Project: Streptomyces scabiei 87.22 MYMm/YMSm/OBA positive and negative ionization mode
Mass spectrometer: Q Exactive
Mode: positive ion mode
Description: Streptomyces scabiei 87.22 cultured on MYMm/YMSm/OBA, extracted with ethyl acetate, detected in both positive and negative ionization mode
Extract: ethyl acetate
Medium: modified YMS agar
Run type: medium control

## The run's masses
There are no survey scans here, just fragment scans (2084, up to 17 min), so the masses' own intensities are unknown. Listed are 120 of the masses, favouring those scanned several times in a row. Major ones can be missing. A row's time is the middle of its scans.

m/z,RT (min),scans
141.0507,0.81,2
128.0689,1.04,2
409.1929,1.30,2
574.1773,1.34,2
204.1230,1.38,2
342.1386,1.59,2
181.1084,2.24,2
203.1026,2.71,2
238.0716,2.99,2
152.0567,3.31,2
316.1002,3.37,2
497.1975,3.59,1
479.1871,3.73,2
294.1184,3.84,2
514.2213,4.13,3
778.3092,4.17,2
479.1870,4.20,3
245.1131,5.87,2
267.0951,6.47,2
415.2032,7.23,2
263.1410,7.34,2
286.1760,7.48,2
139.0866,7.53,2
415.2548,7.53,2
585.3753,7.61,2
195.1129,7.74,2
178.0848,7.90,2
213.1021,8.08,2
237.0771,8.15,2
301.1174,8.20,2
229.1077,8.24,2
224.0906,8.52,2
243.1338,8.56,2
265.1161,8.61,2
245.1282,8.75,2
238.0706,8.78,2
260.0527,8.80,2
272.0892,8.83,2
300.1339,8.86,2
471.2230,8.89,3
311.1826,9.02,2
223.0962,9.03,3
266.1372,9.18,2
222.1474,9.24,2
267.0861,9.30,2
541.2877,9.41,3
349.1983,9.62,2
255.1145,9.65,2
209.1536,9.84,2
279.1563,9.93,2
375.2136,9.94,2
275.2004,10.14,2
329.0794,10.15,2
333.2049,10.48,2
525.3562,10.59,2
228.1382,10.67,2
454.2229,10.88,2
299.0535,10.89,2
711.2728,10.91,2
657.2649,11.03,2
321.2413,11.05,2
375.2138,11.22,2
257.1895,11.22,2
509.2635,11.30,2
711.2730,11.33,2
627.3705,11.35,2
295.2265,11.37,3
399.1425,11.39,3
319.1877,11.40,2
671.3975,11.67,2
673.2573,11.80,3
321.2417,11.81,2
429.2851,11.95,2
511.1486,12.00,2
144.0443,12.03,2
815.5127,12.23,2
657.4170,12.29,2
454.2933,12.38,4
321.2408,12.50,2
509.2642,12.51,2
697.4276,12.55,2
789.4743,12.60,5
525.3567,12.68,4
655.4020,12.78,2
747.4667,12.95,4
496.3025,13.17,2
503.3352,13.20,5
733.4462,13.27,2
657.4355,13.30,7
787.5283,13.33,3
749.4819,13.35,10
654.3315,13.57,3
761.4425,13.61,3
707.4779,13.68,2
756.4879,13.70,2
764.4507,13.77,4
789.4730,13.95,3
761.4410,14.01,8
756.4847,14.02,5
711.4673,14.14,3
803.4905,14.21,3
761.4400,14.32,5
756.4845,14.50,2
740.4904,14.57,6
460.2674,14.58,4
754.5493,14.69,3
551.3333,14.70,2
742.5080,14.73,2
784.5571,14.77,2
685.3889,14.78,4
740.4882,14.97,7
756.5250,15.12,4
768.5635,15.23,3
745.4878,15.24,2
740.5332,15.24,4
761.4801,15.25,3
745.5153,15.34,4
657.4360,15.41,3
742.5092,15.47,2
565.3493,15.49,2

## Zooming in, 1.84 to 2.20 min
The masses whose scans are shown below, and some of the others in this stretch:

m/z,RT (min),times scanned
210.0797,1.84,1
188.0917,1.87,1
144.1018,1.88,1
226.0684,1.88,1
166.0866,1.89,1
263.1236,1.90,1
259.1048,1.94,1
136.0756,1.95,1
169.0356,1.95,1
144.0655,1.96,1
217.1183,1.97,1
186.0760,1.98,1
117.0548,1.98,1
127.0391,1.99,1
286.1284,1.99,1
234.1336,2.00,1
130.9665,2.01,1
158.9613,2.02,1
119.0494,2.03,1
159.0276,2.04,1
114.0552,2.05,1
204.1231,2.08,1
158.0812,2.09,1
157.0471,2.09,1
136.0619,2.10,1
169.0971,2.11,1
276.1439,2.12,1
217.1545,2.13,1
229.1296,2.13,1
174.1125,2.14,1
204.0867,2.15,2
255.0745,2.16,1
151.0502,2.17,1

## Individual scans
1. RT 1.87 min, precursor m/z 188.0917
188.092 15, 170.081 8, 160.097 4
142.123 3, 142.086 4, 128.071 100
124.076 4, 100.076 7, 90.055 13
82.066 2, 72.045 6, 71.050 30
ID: C8H14NO4+; most likely C8H13NO4 as [M+H]+. No structure assigned.
Annotated peaks: m/z 71.050 C4H7O+ (C4H7NO3 lost); m/z 72.045 C3H6NO+ (C5H8O3 lost); m/z 90.055 C3H8NO2+ (C5H6O2 lost); m/z 100.076 C5H10NO+ (C3H4O3 lost); m/z 128.071 C6H10NO2+ (C2H4O2 lost); m/z 142.086 C7H12NO2+ (CH2O2 lost); m/z 160.097 C7H14NO3+ (CO lost); m/z 170.081 C8H12NO3+ (H2O lost); m/z 188.092 C8H14NO4+ precursor

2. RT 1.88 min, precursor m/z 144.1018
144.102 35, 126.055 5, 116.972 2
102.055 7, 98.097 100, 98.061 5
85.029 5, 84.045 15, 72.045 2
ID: Composition C7H14NO2+; not identified further.
Annotated peaks: m/z 84.045 C4H6NO+ (C3H8O lost); m/z 85.029 C4H5O2+ (C3H9N lost); m/z 98.061 C5H8NO+ (C2H6O lost); m/z 98.097 C6H12N+ (CH2O2 lost); m/z 102.055 C4H8NO2+ (C3H6 lost); m/z 144.102 C7H14NO2+ precursor

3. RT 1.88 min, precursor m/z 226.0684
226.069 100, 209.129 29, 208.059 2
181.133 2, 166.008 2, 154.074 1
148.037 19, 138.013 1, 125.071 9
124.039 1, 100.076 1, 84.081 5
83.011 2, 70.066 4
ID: Composition C8H13NNaO5+; not identified further. This ion alone may not settle the call.

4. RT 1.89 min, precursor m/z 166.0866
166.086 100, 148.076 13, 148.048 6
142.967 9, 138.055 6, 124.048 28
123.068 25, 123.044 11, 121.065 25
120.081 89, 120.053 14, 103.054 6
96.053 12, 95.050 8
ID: C9H12NO2+; most likely C9H11NO2 as [M+H]+. No structure assigned.
Structure candidates for C9H11NO2 [M+H]+, most likely first: Phenylalanine, NC(Cc1ccccc1)C(=O)O: 0.15; other: 0.85
Annotated peaks: m/z 95.050 C6H7O+ (C3H5NO lost); m/z 103.054 C8H7+ (CH5NO2 lost); m/z 120.081 C8H10N+ (CH2O2 lost); m/z 121.065 C8H9O+ (CH3NO lost); m/z 123.044 C7H7O2+ (C2H5N lost); m/z 123.068 C7H9NO+•; m/z 138.055 C7H8NO2+ (C2H4 lost); m/z 148.076 C9H10NO+ (H2O lost); m/z 166.086 C9H12NO2+ precursor

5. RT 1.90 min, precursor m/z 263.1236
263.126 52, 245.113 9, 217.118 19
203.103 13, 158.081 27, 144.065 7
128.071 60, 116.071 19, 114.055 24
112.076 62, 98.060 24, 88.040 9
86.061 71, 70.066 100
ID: Mass differences fit CH2O2 to 217.118, C2H4O2 to 203.103. Fragments with one fitting formula: 158.081 C7H12NO3+, 144.065 C6H10NO3+, 128.071 C6H10NO2+, 116.071 C5H10NO2+, 114.055 C5H8NO2+, 112.076 C6H10NO+, 98.060 C5H8NO+, 88.040 C3H6NO2+, 86.061 C4H8NO+.

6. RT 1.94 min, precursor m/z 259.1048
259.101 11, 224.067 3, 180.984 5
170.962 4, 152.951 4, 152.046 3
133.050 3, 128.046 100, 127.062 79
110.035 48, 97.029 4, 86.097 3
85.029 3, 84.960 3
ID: [M+H]+ of C9H14N4O5; best candidate, uncertain: Acadesine, NC(=O)c1ncn(C2OC(CO)C(O)C2O)c1N. Class: Purine nucleosides.
Structure candidates for C9H14N4O5 [M+H]+, most likely first: Acadesine, NC(=O)c1ncn(C2OC(CO)C(O)C2O)c1N: 0.64; other: 0.36
Annotated peaks: m/z 97.029 C5H5O2+ (C4H10N4O3 lost); m/z 110.035 C4H4N3O+ (C5H11NO4 lost); m/z 127.062 C4H7N4O+ (C5H8O4 lost); m/z 128.046 C4H6N3O2+ (C5H9NO3 lost); m/z 259.101 C9H15N4O5+ precursor

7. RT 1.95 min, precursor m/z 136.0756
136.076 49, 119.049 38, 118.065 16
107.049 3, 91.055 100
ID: Composition C8H10NO+; not identified further.
Annotated peaks: m/z 91.055 C7H7+ (CH3NO lost); m/z 118.065 C8H8N+ (H2O lost); m/z 119.049 C8H7O+ (NH3 lost); m/z 136.076 C8H10NO+ precursor

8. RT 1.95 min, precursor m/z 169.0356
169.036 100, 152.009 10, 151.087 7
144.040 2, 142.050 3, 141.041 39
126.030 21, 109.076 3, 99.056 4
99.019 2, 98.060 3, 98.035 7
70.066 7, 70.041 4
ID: [M+H]+ of C5H4N4O3, probably Uric acid, O=c1[nH]c(=O)c2[nH]c(O)nc2[nH]1. Class: Imidazopyrimidines.
Structure candidates for C5H4N4O3 [M+H]+, most likely first: Uric acid, O=c1[nH]c(=O)c2[nH]c(O)nc2[nH]1: 0.86; 2,4-dihydro-1H-pyrazolo[4,3-d]pyrimidine-3,5,7-trione, O=c1[nH]c(=O)c2[nH][nH]c(=O)c2[nH]1: 0.04; other: 0.10
Annotated peaks: m/z 98.035 C3H4N3O+ (C2HNO2 lost); m/z 99.019 C3H3N2O2+ (C2H2N2O lost); m/z 126.030 C4H4N3O2+ (HNCO lost); m/z 141.041 C4H5N4O2+ (CO lost); m/z 169.036 C5H5N4O3+ precursor

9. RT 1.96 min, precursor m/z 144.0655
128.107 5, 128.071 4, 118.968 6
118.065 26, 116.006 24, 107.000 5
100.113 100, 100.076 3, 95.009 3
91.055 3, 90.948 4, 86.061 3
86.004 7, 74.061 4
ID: Composition C6H10NO3+; not identified further. A better scan would help confirm this. Some main peaks are unassigned, so the spectrum may be mixed.

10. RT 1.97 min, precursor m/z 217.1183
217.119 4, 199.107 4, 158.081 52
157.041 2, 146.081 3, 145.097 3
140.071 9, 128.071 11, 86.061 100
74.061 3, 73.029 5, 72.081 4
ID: C9H17N2O4+; most likely C9H16N2O4 as [M+H]+. No structure assigned. Class: Carboxylic acids and derivatives.
Annotated peaks: m/z 73.029 C3H5O2+ (C6H12N2O2 lost); m/z 86.061 C4H8NO+ (C5H9NO3 lost); m/z 128.071 C6H10NO2+ (C3H7NO2 lost); m/z 140.071 C7H10NO2+ (C2H7NO2 lost); m/z 158.081 C7H12NO3+ (C2H5NO lost); m/z 217.119 C9H17N2O4+ precursor

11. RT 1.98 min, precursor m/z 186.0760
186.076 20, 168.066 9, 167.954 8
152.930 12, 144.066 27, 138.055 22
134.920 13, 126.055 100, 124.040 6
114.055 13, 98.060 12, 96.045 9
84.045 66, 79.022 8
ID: Composition C8H12NO4+; not identified further.
Annotated peaks: m/z 84.045 C4H6NO+ (C4H6O3 lost); m/z 96.045 C5H6NO+ (C3H6O3 lost); m/z 98.060 C5H8NO+ (C3H4O3 lost); m/z 114.055 C5H8NO2+ (C3H4O2 lost); m/z 124.040 C6H6NO2+ (C2H6O2 lost); m/z 126.055 C6H8NO2+ (C2H4O2 lost); m/z 138.055 C7H8NO2+ (CH4O2 lost); m/z 144.066 C6H10NO3+ (C2H2O lost); m/z 168.066 C8H10NO3+ (H2O lost); m/z 186.076 C8H12NO4+ precursor

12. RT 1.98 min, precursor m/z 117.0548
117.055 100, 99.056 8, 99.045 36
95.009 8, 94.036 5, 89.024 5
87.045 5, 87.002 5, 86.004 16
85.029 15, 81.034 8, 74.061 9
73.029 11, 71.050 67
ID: C5H9O3+; most likely C5H8O3 as [M+H]+. No structure assigned.
Annotated peaks: m/z 71.050 C4H7O+ (CH2O2 lost); m/z 73.029 C3H5O2+ (C2H4O lost); m/z 81.034 C5H5O+ (2 H2O lost); m/z 85.029 C4H5O2+ (CH4O lost); m/z 87.045 C4H7O2+ (CH2O lost); m/z 89.024 C3H5O3+ (C2H4 lost); m/z 99.045 C5H7O2+ (H2O lost); m/z 117.055 C5H9O3+ precursor

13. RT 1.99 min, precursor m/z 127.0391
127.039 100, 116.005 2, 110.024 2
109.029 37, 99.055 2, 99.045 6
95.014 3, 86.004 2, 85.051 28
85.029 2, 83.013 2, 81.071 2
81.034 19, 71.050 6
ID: Composition C6H7O3+; not identified further. Class: Phenols.
Annotated peaks: m/z 71.050 C4H7O+ (C2O2 lost); m/z 81.034 C5H5O+ (CH2O2 lost); m/z 83.013 C4H3O2+ (C2H4O lost); m/z 85.029 C4H5O2+ (C2H2O lost); m/z 95.014 C5H3O2+ (CH4O lost); m/z 99.045 C5H7O2+ (CO lost); m/z 109.029 C6H5O2+ (H2O lost); m/z 127.039 C6H7O3+ precursor

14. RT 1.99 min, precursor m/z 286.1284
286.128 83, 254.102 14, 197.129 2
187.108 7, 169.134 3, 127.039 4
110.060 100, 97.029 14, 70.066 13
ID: C13H20NO6+; most likely C13H19NO6 as [M+H]+. No structure assigned.
Structure candidates for C13H19NO6 [M+H]+, most likely first: COC1C(CO)OC(Oc2ccc(N)cc2)C(O)C1O: 0.05; 2-(4-aminophenoxy)-6-(methoxymethyl)oxane-3,4,5-triol, COCC1OC(Oc2ccc(N)cc2)C(O)C(O)C1O: 0.04; COC1C(O)C(CO)OC(Oc2ccc(N)cc2)C1O: 0.04; other: 0.87
Annotated peaks: m/z 70.066 C4H8N+; m/z 97.029 C5H5O2+ (C8H15NO4 lost); m/z 110.060 C6H8NO+ (C7H12O5 lost); m/z 127.039 C6H7O3+ (C7H13NO3 lost); m/z 254.102 C12H16NO5+ (CH4O lost); m/z 286.128 C13H20NO6+ precursor

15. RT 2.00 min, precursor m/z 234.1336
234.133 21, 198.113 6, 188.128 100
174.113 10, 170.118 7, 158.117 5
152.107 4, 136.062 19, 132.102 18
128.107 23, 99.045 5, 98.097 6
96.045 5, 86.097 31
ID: C10H20NO5+; most likely C10H19NO5 as [M+H]+. No structure assigned. Class: Carboxylic acids and derivatives.
Structure candidates for C10H19NO5 [M+H]+, most likely first: CC(C)CC(NCC(O)CC(=O)O)C(=O)O (in silico): 0.16; CC(C)CC(NCCC(O)C(=O)O)C(=O)O: 0.11; other: 0.73
Annotated peaks: m/z 86.097 C5H12N+ (C5H8O5 lost); m/z 96.045 C5H6NO+; m/z 98.097 C6H12N+ (C4H8O5 lost); m/z 99.045 C5H7O2+ (C5H13NO3 lost); m/z 128.107 C7H14NO+ (C3H6O4 lost); m/z 132.102 C6H14NO2+ (C4H6O3 lost); m/z 152.107 C9H14NO+; m/z 158.117 C8H16NO2+ (C2H4O3 lost); m/z 170.118 C9H16NO2+ (CH2O2 + H2O lost); m/z 174.113 C8H16NO3+ (C2H4O2 lost); m/z 188.128 C9H18NO3+ (CH2O2 lost); m/z 198.113 C10H16NO3+ (2 H2O lost); m/z 234.133 C10H20NO5+ precursor

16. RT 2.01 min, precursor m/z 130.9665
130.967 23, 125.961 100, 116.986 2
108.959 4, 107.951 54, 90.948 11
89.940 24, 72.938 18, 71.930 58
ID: Likely inorganic or metal-containing ion.

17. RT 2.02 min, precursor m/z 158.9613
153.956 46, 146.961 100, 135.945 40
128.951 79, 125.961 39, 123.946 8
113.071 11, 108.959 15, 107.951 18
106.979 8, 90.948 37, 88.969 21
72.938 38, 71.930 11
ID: Likely salt cluster ion.

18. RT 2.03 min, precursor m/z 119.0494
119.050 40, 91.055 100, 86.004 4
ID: [M+H-H2O]+ of C8H8O2; best candidate, uncertain: Phenylacetic acid, O=C(O)Cc1ccccc1.
Structure candidates for C8H8O2 [M+H-H2O]+, most likely first: Phenylacetic acid, O=C(O)Cc1ccccc1: 0.53; other: 0.47
Annotated peaks: m/z 91.055 C7H7+ (CO lost); m/z 119.050 C8H7O+ precursor

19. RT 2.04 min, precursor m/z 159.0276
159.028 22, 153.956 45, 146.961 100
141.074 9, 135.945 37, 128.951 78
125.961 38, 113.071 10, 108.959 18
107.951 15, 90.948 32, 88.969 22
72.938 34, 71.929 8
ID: Likely inorganic or metal-containing ion.

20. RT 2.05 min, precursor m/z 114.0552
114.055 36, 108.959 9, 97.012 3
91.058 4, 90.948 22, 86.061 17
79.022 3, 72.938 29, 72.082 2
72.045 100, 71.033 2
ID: C5H8NO2+; most likely C5H7NO2 as [M+H]+. No structure assigned.
Annotated peaks: m/z 72.045 C3H6NO+ (C2H2O lost); m/z 86.061 C4H8NO+ (CO lost); m/z 114.055 C5H8NO2+ precursor

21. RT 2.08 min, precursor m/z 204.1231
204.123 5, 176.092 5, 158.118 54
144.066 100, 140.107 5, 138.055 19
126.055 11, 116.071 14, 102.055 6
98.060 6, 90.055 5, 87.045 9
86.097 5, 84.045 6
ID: Composition C9H18NO4+; not identified further. Class: Carboxylic acids and derivatives.
Annotated peaks: m/z 84.045 C4H6NO+ (C5H12O3 lost); m/z 86.097 C5H12N+ (C4H6O4 lost); m/z 87.045 C4H7O2+ (C5H11NO2 lost); m/z 90.055 C3H8NO2+ (C6H10O2 lost); m/z 98.060 C5H8NO+ (C4H10O3 lost); m/z 102.055 C4H8NO2+ (C5H10O2 lost); m/z 116.071 C5H10NO2+ (C4H8O2 lost); m/z 126.055 C6H8NO2+; m/z 138.055 C7H8NO2+; m/z 140.107 C8H14NO+ (CH2O2 + H2O lost); m/z 144.066 C6H10NO3+ (C3H8O lost); m/z 158.118 C8H16NO2+ (CH2O2 lost); m/z 176.092 C7H14NO4+ (C2H4 lost); m/z 204.123 C9H18NO4+ precursor

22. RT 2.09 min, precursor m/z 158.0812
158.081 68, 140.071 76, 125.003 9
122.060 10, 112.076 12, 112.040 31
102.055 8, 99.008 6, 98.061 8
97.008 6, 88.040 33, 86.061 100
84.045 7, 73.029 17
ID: Composition C7H12NO3+; not identified further.
Annotated peaks: m/z 73.029 C3H5O2+ (C4H7NO lost); m/z 84.045 C4H6NO+ (C3H6O2 lost); m/z 86.061 C4H8NO+ (C3H4O2 lost); m/z 88.040 C3H6NO2+ (C4H6O lost); m/z 98.061 C5H8NO+ (C2H4O2 lost); m/z 99.008 C4H3O3+ (C3H9N lost); m/z 102.055 C4H8NO2+ (C3H4O lost); m/z 112.040 C5H6NO2+ (C2H6O lost); m/z 112.076 C6H10NO+ (CH2O2 lost); m/z 122.060 C7H8NO+ (2 H2O lost); m/z 140.071 C7H10NO2+ (H2O lost); m/z 158.081 C7H12NO3+ precursor

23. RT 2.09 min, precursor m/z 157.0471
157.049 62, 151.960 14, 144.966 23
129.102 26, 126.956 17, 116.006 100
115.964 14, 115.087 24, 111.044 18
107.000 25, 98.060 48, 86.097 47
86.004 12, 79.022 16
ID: Unknown.

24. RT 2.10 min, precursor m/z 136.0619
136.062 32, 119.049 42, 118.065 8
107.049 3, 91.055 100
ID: Composition C5H6N5+; not identified further. Some main peaks are unassigned, so the spectrum may be mixed.

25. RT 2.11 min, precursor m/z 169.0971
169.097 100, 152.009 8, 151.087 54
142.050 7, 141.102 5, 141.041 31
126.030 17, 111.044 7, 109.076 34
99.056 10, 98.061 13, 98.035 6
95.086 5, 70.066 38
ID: C8H13N2O2+; most likely C8H12N2O2 as [M+H]+. No structure assigned.
Annotated peaks: m/z 70.066 C4H8N+ (C4H5NO2 lost); m/z 95.086 C7H11+ (CH2N2O2 lost); m/z 98.061 C5H8NO+ (C3H5NO lost); m/z 99.056 C4H7N2O+ (C4H6O lost); m/z 109.076 C6H9N2+ (C2H4O2 lost); m/z 111.044 C6H7O2+ (C2H6N2 lost); m/z 141.102 C7H13N2O+ (CO lost); m/z 151.087 C8H11N2O+ (H2O lost); m/z 169.097 C8H13N2O2+ precursor

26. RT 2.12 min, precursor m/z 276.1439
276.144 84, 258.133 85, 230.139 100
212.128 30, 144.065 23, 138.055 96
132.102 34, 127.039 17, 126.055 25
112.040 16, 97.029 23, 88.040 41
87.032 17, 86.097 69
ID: Composition C12H22NO6+; not identified further. Class: Carboxylic acids and derivatives.
Structure candidates for C12H23NO7 [M+H-H2O]+, most likely first: CC(C)CC(NC(C=O)C(O)C(O)C(O)CO)C(=O)O: 0.25; CC(C)CC(NCC(=O)C(O)C(O)C(O)CO)C(=O)O: 0.06; other: 0.69
Annotated peaks: m/z 86.097 C5H12N+ (C7H10O6 lost); m/z 88.040 C3H6NO2+ (C9H16O4 lost); m/z 97.029 C5H5O2+ (C7H17NO4 lost); m/z 112.040 C5H6NO2+ (C7H16O4 lost); m/z 126.055 C6H8NO2+ (C6H14O4 lost); m/z 127.039 C6H7O3+ (C6H15NO3 lost); m/z 132.102 C6H14NO2+ (C6H8O4 lost); m/z 138.055 C7H8NO2+; m/z 144.065 C6H10NO3+ (C6H12O3 lost); m/z 212.128 C11H18NO3+ (CH2O2 + H2O lost); m/z 230.139 C11H20NO4+ (CH2O2 lost); m/z 258.133 C12H20NO5+ (H2O lost); m/z 276.144 C12H22NO6+ precursor

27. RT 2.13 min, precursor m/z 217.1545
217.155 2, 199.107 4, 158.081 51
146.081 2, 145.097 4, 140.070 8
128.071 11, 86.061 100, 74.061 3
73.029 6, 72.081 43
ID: C10H21N2O3+; most likely C10H20N2O3 as [M+H]+. No structure assigned. Class: Carboxylic acids and derivatives.
Annotated peaks: m/z 72.081 C4H10N+ (C6H11NO3 lost); m/z 73.029 C3H5O2+ (C7H16N2O lost); m/z 86.061 C4H8NO+ (C6H13NO2 lost); m/z 128.071 C6H10NO2+ (C4H11NO lost); m/z 140.070 C7H10NO2+; m/z 158.081 C7H12NO3+ (C3H9N lost); m/z 217.155 C10H21N2O3+ precursor

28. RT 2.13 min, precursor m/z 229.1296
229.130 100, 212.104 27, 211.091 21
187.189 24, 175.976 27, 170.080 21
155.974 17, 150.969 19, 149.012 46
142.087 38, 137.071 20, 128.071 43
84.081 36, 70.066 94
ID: Ion formula probably C9H17N4O3+.
Annotated peaks: m/z 70.066 C4H8N+ (C5H9N3O3 lost); m/z 84.081 C5H10N+ (C4H7N3O3 lost); m/z 128.071 C6H10NO2+ (C3H7N3O lost); m/z 137.071 C7H9N2O+ (C2H8N2O2 lost); m/z 142.087 C7H12NO2+ (C2H5N3O lost); m/z 170.080 C6H10N4O2+•; m/z 212.104 C9H14N3O3+ (NH3 lost); m/z 229.130 C9H17N4O3+ precursor

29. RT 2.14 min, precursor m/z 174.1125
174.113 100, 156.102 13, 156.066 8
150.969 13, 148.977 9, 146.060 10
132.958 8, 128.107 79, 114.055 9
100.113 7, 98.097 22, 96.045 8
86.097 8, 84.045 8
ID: C8H16NO3+; most likely C8H15NO3 as [M+H]+. No structure assigned.
Annotated peaks: m/z 84.045 C4H6NO+ (C4H10O2 lost); m/z 86.097 C5H12N+ (C3H4O3 lost); m/z 96.045 C5H6NO+; m/z 98.097 C6H12N+ (C2H4O3 lost); m/z 100.113 C6H14N+ (C2H2O3 lost); m/z 114.055 C5H8NO2+ (C3H8O lost); m/z 128.107 C7H14NO+ (CH2O2 lost); m/z 156.102 C8H14NO2+ (H2O lost); m/z 174.113 C8H16NO3+ precursor

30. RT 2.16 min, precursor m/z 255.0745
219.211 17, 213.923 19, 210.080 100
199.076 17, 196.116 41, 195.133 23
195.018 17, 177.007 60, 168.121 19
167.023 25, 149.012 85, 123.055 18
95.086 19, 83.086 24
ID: Fragments with one fitting formula: 123.055 C6H7N2O+.

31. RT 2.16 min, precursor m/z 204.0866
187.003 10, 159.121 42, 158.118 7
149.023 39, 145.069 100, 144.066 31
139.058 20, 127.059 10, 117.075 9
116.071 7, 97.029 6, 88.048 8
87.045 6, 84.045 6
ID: C8H14NO5+; most likely C8H13NO5 as [M+H]+. No structure assigned. Some main peaks are unassigned, so the spectrum may be mixed.

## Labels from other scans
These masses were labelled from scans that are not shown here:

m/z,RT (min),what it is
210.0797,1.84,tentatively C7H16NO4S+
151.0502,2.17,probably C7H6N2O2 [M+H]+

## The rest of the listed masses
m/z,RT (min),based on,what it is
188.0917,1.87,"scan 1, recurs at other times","probably C8H13NO4 [M+H]+ (perhaps background, or a peak's tail)"
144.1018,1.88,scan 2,C7H14NO2+
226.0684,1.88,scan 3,probably C8H13NNaO5+
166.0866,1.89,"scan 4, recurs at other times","probably C9H11NO2 [M+H]+ (perhaps background, or a peak's tail)"
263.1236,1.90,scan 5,unknown
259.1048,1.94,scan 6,"tentatively Acadesine, C9H14N4O5 [M+H]+"
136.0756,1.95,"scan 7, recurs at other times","C8H10NO+ (perhaps background, or a peak's tail)"
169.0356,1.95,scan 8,"likely Uric acid, C5H4N4O3 [M+H]+"
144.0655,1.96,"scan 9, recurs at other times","probably C6H10NO3+ (the spectrum may be mixed) (perhaps background, or a peak's tail)"
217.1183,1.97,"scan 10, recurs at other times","probably C9H16N2O4 [M+H]+ (perhaps background, or a peak's tail)"
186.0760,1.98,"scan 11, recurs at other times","C8H12NO4+ (perhaps background, or a peak's tail)"
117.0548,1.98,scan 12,probably C5H8O3 [M+H]+
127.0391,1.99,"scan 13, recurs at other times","C6H7O3+ (perhaps background, or a peak's tail)"
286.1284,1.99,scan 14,probably C13H19NO6 [M+H]+
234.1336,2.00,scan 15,probably C10H19NO5 [M+H]+
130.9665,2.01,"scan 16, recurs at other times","probably an inorganic or metal-containing ion (perhaps background, or a peak's tail)"
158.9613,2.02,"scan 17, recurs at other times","probably a salt cluster ion (perhaps background, or a peak's tail)"
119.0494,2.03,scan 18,"tentatively Phenylacetic acid, C8H8O2 [M+H-H2O]+"
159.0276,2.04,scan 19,probably an inorganic or metal-containing ion
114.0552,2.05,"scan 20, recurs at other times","probably C5H7NO2 [M+H]+ (perhaps background, or a peak's tail)"
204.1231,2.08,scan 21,C9H18NO4+
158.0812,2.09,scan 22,C7H12NO3+
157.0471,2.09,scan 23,unknown
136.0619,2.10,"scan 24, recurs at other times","probably C5H6N5+ (the spectrum may be mixed) (perhaps background, or a peak's tail)"
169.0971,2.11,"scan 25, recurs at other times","probably C8H12N2O2 [M+H]+ (perhaps background, or a peak's tail)"
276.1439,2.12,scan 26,C12H22NO6+
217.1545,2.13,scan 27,probably C10H20N2O3 [M+H]+
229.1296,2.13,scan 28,tentatively C9H17N4O3+
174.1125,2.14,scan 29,probably C8H15NO3 [M+H]+
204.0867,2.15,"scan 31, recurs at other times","probably C8H13NO5 [M+H]+ (the spectrum may be mixed) (perhaps background, or a peak's tail)"
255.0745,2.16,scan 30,unknown